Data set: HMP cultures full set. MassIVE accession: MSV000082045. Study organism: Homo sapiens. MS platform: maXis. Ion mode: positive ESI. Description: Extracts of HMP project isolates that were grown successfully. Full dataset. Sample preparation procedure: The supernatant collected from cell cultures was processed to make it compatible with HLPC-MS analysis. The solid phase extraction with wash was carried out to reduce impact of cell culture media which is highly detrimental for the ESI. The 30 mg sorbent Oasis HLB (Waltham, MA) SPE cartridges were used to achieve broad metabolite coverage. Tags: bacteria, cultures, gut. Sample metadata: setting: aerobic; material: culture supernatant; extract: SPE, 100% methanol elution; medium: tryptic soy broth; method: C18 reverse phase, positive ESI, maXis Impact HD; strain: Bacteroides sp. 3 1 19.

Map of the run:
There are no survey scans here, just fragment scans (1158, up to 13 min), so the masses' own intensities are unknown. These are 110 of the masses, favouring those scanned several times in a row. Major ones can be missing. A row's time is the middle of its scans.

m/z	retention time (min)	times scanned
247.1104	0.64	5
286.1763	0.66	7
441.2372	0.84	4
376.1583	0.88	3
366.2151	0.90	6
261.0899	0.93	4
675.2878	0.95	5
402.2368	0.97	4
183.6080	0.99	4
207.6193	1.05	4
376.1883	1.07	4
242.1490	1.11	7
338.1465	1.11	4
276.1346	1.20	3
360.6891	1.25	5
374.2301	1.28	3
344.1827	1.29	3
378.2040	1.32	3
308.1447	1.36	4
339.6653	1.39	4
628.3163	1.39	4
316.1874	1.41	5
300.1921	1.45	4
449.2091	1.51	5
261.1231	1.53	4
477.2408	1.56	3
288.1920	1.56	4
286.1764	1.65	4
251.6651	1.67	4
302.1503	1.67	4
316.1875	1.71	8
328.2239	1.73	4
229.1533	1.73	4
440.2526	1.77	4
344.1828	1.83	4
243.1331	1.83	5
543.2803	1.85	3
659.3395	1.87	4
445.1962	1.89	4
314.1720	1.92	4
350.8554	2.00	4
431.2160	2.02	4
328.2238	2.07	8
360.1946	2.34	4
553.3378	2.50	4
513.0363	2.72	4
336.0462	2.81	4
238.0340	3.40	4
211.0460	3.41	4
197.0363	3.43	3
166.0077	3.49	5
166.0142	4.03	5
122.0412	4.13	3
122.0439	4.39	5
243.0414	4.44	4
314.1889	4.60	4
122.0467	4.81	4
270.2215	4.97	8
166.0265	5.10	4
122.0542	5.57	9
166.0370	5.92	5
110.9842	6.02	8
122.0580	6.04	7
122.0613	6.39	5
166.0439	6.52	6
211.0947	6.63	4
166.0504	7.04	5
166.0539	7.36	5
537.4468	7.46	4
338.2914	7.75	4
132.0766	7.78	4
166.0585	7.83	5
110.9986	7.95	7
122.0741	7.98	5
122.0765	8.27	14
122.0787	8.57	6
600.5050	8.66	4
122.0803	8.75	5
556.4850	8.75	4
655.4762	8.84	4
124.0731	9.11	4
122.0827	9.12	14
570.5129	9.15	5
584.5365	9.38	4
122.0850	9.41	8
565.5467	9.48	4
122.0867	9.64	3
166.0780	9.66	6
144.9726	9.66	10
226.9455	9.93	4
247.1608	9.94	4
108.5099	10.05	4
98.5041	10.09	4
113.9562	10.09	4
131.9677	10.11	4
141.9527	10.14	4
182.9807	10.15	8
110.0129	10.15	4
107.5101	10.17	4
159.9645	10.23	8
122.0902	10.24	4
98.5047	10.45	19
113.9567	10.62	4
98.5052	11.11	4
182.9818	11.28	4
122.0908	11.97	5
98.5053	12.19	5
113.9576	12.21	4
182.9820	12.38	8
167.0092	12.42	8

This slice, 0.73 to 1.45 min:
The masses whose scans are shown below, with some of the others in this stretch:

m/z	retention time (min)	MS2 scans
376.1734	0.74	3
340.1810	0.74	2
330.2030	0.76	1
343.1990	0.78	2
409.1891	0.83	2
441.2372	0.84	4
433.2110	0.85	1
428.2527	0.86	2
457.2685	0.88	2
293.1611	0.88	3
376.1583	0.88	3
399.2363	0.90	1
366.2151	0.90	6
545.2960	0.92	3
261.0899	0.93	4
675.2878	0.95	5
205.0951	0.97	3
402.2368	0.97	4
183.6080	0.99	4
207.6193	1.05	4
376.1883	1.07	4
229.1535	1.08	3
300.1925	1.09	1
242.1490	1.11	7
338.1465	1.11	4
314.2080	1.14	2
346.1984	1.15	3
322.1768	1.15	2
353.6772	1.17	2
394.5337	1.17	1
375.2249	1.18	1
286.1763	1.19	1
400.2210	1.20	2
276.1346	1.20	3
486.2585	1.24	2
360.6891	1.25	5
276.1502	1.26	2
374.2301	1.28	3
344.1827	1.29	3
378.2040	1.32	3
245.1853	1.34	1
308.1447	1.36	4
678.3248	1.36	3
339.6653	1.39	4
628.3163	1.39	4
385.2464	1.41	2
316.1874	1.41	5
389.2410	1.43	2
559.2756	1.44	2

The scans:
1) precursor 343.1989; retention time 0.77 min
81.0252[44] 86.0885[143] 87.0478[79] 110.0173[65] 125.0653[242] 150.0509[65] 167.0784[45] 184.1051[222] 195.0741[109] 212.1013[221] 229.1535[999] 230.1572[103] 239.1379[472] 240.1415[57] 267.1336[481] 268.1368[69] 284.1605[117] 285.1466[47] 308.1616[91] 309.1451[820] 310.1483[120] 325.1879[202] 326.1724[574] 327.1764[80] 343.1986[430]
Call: Best ion formula, uncertain: C15H27N4O5+. (p = 0.77).
Annotated peaks:
343.1986 C15H27N4O5+ precursor
326.1724 C15H24N3O5+ (NH3 lost)
325.1879 C15H25N4O4+ (H2O lost)
308.1616 C15H22N3O4+ (H2O + NH3 lost)
284.1605 C13H22N3O4+ (C2H5NO lost)
267.1336 C13H19N2O4+ (C2H8N2O lost)
239.1379 C12H19N2O3+ (C3H8N2O2 lost)
229.1535 C11H21N2O3+ (C4H6N2O2 lost)
212.1013 C9H14N3O3+ (C6H13NO2 lost)
150.0509 C3H8N3O4+ (C12H19NO lost)

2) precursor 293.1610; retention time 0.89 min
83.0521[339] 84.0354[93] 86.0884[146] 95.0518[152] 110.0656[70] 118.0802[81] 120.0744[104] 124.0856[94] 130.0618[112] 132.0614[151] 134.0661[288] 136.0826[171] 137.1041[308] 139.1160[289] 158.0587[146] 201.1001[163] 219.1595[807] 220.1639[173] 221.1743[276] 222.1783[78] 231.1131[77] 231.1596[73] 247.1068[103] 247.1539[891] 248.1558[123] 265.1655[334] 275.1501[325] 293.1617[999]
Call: The ion is C14H21N4O3+. (p = 0.94). Class: Carboxylic acids and derivatives. A better scan would help confirm this.
Annotated peaks:
293.1617 C14H21N4O3+ precursor
275.1501 C14H19N4O2+ (H2O lost)
265.1655 C13H21N4O2+ (CO lost)
247.1539 C13H19N4O+ (CH2O2 lost)
247.1068 C13H15N2O3+ (CH6N2 lost)
231.1596 C13H19N4+ (CH2O3 lost)
231.1131 C13H15N2O2+ (CH6N2O lost)
221.1743 C12H21N4+ (C2O3 lost)
219.1595 C12H19N4+ (C2H2O3 lost)
201.1001 C12H13N2O+ (C2H8N2O2 lost)
158.0587 C10H8NO+ (C4H13N3O2 lost)
124.0856 C6H10N3+ (C8H11NO3 lost)

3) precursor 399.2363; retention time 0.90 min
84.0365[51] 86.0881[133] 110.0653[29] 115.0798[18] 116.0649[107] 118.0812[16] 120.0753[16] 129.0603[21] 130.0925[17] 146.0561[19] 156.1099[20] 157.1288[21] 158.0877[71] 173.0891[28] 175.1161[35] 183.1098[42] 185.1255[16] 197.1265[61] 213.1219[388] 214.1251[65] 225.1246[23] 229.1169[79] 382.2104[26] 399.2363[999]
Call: Best ion formula, uncertain: C17H31N6O5+. A better scan would help confirm this. (p = 0.53).
Annotated peaks:
399.2363 C17H31N6O5+ precursor
229.1169 C10H17N2O4+ (C7H14N4O lost)
213.1219 C10H17N2O3+ (C7H14N4O2 lost)
183.1098 C7H13N5O+•
146.0561 C4H8N3O3+

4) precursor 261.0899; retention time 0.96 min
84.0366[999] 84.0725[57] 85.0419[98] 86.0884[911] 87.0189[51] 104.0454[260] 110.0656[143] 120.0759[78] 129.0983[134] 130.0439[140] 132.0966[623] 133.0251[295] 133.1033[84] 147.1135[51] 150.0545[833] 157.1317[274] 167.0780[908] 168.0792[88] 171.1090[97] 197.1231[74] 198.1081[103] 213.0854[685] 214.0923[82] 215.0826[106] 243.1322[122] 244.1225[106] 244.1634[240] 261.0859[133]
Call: Best ion formula, uncertain: C10H17N2O4S+.

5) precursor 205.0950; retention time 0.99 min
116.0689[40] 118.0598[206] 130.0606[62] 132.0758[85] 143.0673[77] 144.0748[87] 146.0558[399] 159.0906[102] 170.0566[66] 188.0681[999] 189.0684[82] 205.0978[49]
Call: Best ion formula, uncertain: C6H13N4O4+.

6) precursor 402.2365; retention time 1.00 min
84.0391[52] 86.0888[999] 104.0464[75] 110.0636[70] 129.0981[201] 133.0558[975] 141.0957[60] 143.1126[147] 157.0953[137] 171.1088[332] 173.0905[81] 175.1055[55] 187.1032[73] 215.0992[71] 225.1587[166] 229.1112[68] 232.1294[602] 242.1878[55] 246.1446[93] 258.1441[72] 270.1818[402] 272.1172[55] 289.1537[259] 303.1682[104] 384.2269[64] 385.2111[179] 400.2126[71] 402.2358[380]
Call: Ion C17H32N5O6+, likely [M+H]+ of C17H31N5O6; structure open.

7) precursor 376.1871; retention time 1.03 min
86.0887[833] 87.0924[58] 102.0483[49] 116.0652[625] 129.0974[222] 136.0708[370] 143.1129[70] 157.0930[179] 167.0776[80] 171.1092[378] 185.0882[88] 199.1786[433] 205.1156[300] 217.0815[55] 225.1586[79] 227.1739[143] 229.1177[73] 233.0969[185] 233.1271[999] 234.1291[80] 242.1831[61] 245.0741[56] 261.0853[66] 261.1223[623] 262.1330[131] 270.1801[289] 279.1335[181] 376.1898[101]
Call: The ion is C19H26N3O5+. A better scan would help confirm this.

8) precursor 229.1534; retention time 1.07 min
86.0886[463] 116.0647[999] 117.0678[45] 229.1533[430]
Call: Best ion formula, uncertain: C11H21N2O3+. A better scan would help confirm this. Much of the strong signal is not assigned to this ion.

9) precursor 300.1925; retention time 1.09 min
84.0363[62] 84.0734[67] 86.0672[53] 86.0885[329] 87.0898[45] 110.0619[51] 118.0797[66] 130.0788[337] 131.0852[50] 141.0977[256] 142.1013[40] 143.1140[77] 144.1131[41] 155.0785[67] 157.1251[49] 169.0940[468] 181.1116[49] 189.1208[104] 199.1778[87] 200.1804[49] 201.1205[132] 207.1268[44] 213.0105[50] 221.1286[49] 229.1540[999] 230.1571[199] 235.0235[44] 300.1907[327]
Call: Best ion formula, uncertain: C14H26N3O4+. A better scan would help confirm this.

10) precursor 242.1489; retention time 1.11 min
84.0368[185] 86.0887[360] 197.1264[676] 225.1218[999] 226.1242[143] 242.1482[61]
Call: Ion C11H20N3O3+, likely [M+H]+ of C11H19N3O3; structure open. (p = 0.75).
Annotated peaks:
242.1482 C11H20N3O3+ precursor
225.1218 C11H17N2O3+ (NH3 lost)
197.1264 C10H17N2O2+ (CH3NO lost)

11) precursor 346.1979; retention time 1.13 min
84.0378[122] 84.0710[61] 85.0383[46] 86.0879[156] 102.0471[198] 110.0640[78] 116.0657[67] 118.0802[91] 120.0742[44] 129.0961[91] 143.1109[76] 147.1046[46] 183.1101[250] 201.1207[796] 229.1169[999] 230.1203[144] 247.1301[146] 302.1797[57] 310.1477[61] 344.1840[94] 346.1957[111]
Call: The ion is C15H28N3O6+. A better scan would help confirm this.

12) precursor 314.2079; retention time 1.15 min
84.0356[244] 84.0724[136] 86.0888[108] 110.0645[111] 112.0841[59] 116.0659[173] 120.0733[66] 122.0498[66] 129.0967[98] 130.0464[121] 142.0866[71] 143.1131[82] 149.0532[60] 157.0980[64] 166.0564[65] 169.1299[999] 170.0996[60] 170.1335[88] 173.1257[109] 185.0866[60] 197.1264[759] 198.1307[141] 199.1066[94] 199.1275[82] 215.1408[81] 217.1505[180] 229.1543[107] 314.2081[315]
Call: The ion is C15H28N3O4+. A better scan would help confirm this. Much of the strong signal is not assigned to this ion.

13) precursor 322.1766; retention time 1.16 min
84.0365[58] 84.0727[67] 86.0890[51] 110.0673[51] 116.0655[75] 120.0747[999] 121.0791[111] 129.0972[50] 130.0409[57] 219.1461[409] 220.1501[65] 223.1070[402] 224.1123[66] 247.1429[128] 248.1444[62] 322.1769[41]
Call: The ion is C16H24N3O4+. A better scan would help confirm this. Much of the strong signal is not assigned to this ion.

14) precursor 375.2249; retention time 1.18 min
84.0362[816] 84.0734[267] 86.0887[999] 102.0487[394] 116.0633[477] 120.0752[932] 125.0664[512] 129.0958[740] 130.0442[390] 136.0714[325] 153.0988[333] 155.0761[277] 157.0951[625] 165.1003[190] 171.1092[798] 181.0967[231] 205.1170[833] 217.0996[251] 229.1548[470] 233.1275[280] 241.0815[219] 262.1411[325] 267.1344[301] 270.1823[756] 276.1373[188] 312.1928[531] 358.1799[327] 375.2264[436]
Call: Best ion formula, uncertain: C16H31N4O6+. A better scan would help confirm this.

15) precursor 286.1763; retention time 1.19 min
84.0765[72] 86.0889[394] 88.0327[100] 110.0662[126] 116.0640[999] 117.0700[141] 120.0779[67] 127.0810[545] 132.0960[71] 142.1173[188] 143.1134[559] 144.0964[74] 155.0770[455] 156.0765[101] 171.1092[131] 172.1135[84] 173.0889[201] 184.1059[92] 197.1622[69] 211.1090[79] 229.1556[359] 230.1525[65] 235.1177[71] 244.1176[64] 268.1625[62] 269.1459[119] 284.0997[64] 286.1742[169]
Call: Best ion formula, uncertain: C13H24N3O4+. A better scan would help confirm this. Much of the strong signal is not assigned to this ion.

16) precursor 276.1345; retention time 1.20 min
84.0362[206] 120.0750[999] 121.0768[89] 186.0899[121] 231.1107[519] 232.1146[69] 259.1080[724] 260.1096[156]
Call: Best ion formula, uncertain: C14H18N3O3+. (p = 0.54).
Possible structures for C14H17N3O3 [M+H]+ (probability):
0.45 Cyclo(S-Phe-S-Gln), NC(=O)CCC1NC(=O)C(Cc2ccccc2)NC1=O
0.55 other
Annotated peaks:
259.1080 C14H15N2O3+ (NH3 lost)
231.1107 C13H15N2O2+ (CH3NO lost)
186.0899 C12H12NO+ (C2H6N2O2 lost)

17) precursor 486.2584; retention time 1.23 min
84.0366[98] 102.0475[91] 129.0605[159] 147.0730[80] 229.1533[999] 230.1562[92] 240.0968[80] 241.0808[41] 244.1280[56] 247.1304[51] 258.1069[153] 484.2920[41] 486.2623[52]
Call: Ion C21H36N5O8+, likely [M+H]+ of C21H35N5O8; structure open. (p = 0.78).
Possible structures for C21H35N5O8 [M+H]+ (probability):
0.06 CCC(C)C(NC(=O)C1CCCN1C(=O)C(CCC(N)=O)NC(=O)C(N)CCC(=O)O)C(=O)O (in silico)
0.05 CC(C)CC(NC(=O)C1CCCN1C(=O)C(CCC(N)=O)NC(=O)C(N)CCC(=O)O)C(=O)O (in silico)
0.89 other
Annotated peaks:
258.1069 C10H16N3O5+
244.1280 C10H18N3O4+
241.0808 C10H13N2O5+
240.0968 C10H14N3O4+
229.1533 C11H21N2O3+

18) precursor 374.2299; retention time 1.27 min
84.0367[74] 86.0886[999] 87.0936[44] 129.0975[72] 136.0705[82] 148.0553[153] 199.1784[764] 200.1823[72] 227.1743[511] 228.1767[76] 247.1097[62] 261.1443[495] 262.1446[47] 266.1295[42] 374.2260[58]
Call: Ion C17H32N3O6+, likely [M+H]+ of C17H31N3O6; structure open. (p = 0.93).
Possible structures for C17H31N3O6 [M+H]+ (probability):
0.11 Leu-Leu-Glu, CC(C)CC(N)C(=O)NC(CC(C)C)C(=O)NC(CCC(=O)O)C(=O)O
0.08 Ile-Leu-Glu, CCC(C)C(N)C(=O)NC(CC(C)C)C(=O)NC(CCC(=O)O)C(=O)O
0.04 Leu-Ile-Glu, CCC(C)C(NC(=O)C(N)CC(C)C)C(=O)NC(CCC(=O)O)C(=O)O
0.04 Ile-Ile-Glu, CCC(C)C(N)C(=O)NC(C(=O)NC(CCC(=O)O)C(=O)O)C(C)CC
0.73 other
Annotated peaks:
374.2260 C17H32N3O6+ precursor
262.1446 C15H20NO3+
261.1443 C11H21N2O5+ (C6H11NO lost)
227.1743 C12H23N2O2+ (C5H9NO4 lost)
199.1784 C11H23N2O+ (C6H9NO5 lost)
136.0705 C3H10N3O3+

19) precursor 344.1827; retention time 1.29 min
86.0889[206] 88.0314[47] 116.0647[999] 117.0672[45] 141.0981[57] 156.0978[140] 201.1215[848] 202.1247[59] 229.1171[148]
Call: The ion is C15H26N3O6+. A better scan would help confirm this. Much of the strong signal is not assigned to this ion.

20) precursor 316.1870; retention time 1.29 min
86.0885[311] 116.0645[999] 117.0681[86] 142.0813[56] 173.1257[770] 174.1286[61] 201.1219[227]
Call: Best ion formula, uncertain: C14H26N3O5+. A better scan would help confirm this. Much of the strong signal is not assigned to this ion.

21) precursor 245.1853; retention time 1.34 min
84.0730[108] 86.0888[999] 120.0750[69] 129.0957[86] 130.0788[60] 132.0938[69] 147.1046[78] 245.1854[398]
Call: Best ion formula, uncertain: C12H25N2O3+. A better scan would help confirm this. Much of the strong signal is not assigned to this ion.

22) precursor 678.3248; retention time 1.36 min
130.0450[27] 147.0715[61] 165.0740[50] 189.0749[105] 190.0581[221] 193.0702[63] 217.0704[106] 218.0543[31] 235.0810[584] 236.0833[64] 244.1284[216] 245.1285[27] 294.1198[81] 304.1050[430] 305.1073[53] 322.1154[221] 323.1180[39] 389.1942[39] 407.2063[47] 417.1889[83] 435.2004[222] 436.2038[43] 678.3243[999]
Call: Best ion formula, uncertain: C29H44N9O10+. (p = 0.84).
Annotated peaks:
678.3243 C29H44N9O10+ precursor
245.1285 C14H17N2O2+
189.0749 C8H13O5+

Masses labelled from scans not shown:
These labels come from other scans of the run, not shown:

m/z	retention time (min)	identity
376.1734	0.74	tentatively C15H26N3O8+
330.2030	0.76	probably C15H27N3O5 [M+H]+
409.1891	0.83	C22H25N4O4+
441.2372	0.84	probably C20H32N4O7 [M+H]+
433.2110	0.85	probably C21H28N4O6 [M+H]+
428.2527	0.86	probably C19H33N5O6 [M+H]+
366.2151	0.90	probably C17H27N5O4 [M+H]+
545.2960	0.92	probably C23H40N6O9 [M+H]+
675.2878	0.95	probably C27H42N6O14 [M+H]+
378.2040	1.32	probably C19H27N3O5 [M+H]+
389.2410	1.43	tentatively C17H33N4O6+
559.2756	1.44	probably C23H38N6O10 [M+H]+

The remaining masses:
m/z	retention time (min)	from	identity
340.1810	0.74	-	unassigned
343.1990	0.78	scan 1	tentatively C15H27N4O5+
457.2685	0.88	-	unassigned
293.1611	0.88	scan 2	probably C14H21N4O3+
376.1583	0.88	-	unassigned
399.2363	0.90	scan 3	tentatively C17H31N6O5+
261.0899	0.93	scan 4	tentatively C10H17N2O4S+
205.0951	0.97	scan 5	tentatively C6H13N4O4+
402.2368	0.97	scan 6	probably C17H31N5O6 [M+H]+
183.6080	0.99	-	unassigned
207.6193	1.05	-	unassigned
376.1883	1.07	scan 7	probably C19H26N3O5+
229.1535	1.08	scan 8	tentatively C11H21N2O3+ (the spectrum may be mixed)
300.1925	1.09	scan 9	tentatively C14H26N3O4+
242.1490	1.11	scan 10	probably C11H19N3O3 [M+H]+
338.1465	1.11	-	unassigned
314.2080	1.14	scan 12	probably C15H28N3O4+ (the spectrum may be mixed)
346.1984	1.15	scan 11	probably C15H28N3O6+
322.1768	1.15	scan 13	probably C16H24N3O4+ (the spectrum may be mixed)
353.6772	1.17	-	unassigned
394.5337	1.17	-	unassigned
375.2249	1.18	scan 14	tentatively C16H31N4O6+
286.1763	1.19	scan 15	tentatively C13H24N3O4+ (the spectrum may be mixed)
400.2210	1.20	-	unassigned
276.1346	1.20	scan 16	tentatively C14H18N3O3+
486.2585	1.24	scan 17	probably C21H35N5O8 [M+H]+
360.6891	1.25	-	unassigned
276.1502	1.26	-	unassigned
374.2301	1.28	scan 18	probably C17H31N3O6 [M+H]+
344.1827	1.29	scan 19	probably C15H26N3O6+ (the spectrum may be mixed)
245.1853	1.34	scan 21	tentatively C12H25N2O3+ (the spectrum may be mixed)
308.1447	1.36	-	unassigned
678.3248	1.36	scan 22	tentatively C29H44N9O10+
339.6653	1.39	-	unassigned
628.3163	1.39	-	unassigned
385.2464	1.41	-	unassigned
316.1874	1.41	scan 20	tentatively C14H26N3O5+ (the spectrum may be mixed)